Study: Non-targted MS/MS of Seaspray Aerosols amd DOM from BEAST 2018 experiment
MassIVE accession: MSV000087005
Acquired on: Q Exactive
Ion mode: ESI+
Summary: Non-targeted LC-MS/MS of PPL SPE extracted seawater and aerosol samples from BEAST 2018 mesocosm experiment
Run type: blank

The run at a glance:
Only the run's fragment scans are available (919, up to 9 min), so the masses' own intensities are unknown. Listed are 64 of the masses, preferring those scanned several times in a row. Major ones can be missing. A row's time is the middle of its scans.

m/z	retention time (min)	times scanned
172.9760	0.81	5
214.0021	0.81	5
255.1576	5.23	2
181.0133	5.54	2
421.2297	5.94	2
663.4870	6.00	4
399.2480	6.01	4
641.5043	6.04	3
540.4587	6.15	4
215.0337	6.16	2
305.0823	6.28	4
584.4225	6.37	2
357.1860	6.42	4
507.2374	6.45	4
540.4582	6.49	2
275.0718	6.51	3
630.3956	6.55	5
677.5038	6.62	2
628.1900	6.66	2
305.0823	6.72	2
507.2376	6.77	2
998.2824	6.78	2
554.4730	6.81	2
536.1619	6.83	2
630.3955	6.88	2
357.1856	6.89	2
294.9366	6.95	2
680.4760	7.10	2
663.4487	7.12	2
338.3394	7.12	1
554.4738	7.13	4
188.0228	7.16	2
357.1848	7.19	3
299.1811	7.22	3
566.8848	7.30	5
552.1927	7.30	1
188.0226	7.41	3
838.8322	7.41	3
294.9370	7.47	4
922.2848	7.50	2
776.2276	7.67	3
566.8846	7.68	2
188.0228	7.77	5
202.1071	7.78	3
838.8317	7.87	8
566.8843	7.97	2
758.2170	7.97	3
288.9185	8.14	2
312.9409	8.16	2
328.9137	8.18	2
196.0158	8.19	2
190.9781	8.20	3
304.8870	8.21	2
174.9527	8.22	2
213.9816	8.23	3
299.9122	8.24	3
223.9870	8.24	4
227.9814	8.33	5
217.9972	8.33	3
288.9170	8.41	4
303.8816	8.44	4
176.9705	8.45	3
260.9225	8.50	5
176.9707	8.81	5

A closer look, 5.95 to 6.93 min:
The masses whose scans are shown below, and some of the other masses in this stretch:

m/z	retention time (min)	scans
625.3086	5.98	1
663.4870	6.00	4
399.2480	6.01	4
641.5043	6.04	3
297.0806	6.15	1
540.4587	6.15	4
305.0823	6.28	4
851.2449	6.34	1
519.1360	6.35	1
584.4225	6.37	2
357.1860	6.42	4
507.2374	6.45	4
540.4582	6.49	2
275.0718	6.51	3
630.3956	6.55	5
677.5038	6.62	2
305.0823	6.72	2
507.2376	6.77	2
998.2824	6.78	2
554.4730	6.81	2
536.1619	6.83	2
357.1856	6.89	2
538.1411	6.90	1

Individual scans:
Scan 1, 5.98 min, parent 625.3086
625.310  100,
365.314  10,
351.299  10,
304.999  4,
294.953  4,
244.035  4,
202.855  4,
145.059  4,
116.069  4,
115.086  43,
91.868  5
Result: The ion is C34H50KO8+. This ion alone may not settle the call.

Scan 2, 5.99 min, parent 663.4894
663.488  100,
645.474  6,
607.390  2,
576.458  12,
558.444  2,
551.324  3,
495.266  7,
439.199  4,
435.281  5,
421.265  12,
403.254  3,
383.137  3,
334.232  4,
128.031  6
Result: Likely formula C36H68N2O7 ([M+Na]+, ion C36H68N2NaO7+). A better scan would help confirm this.
Peaks: 663.488 precursor; 558.444 C33H61NNaO4+; 435.281 C22H40N2NaO5+; 421.265 C21H38N2NaO5+; 403.254 C21H36N2NaO4+; 334.232 C18H33NNaO3+; 128.031 C3H7NNaO3+
Chance of each structure for C36H68N2O7 [M+Na]+: CC(C)CCCCCCCCCCCC(=O)OC(CCCCCCCCCCC(C)C)CC(=O)NCC(=O)NC(CO)C(=O)O: 0.16; CC(C)CCCCCCCCCCCC(CC(=O)NCC(=O)NC(CO)C(=O)O)OC(=O)CCCCCCCCCCC(C)C (in silico): 0.09; CCCCCCCCCCCCCC(=O)OC(CCCCCCCC)CCCCCCCC(=O)NCC(=O)NC(CO)C(=O)O: 0.06; Topostin D (D640), CCCCCCCCCCCCCC(CC(=O)NCC(=O)NC(CO)C(=O)O)OC(=O)CCCCCCCCCCCC(C)C: 0.03; something else: 0.66

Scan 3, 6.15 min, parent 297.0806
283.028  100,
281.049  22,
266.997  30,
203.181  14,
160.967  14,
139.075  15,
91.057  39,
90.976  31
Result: Reads as iron adduct ion (FeC10H25O4S+).

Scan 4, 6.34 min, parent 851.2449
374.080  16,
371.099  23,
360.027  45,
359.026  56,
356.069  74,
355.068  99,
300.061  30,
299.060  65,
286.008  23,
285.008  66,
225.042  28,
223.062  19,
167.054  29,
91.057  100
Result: Likely siloxane background ion.

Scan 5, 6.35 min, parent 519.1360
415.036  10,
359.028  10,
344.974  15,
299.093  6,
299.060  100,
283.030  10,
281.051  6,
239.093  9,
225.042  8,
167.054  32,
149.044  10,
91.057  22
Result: Likely siloxane background ion.

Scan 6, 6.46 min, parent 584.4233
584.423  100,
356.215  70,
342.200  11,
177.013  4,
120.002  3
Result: Candidate ion formulas, none certain: C31H58N3O7+, score 0.12. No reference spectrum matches.

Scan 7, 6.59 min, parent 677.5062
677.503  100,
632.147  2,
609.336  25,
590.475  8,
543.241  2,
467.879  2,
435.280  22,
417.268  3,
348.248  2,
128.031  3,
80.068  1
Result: Ion formula probably C37H70N2NaO7+. A better scan would help confirm this.
Peaks: 677.503 precursor; 590.475 C36H64NO5+; 435.280 C22H40N2NaO5+; 417.268 C22H38N2NaO4+; 348.248 C19H35NNaO3+; 128.031 C3H7NNaO3+
Chance of each structure for C37H70N2O7 [M+Na]+: CC(C)CCCCCCCCCCCC(=O)OC(CCCCCCCCCCCC(C)C)CC(=O)NCC(=O)NC(CO)C(=O)O: 0.30; NAGlySer 15:0/17:0, CCCCCCCCCCCCCCC(=O)OC(CCCCCCCC)CCCCCCCC(=O)NCC(=O)NC(CO)C(=O)O: 0.04; CCCC(C)CCCCCCCCCC(CC(=O)NCC(=O)NC(CO)C(=O)O)OC(=O)CCCCCCCCCCCC(C)C: 0.03; something else: 0.63

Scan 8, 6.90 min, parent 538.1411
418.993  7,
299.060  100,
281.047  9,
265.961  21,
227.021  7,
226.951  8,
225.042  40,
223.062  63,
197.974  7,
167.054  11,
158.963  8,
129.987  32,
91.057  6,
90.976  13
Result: Likely siloxane background ion.

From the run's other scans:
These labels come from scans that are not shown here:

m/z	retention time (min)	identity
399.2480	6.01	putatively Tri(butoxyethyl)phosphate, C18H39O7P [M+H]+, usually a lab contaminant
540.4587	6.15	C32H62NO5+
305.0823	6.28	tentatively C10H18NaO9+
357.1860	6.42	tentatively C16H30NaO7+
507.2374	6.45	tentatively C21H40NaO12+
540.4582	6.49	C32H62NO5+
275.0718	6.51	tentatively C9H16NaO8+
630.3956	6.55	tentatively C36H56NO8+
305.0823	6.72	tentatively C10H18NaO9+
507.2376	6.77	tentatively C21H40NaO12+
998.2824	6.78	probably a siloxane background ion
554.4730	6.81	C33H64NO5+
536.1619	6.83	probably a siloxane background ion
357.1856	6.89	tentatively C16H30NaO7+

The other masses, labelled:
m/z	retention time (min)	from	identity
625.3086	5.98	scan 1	probably C34H50KO8+
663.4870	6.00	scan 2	probably C36H68N2O7 [M+Na]+
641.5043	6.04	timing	probably [M+H]+ of the molecule that gives 663.4870 (C36H68N2O7)
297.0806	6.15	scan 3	probably an iron adduct ion
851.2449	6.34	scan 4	probably a siloxane background ion
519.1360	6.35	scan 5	probably a siloxane background ion
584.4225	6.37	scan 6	unknown
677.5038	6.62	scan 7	tentatively C37H70N2NaO7+
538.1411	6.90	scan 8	probably a siloxane background ion

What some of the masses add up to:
- At 6.00 min, 2 masses probably come from one molecule, C36H68N2O7: 663.4870 [M+Na]+ and 641.5043 [M+H]+.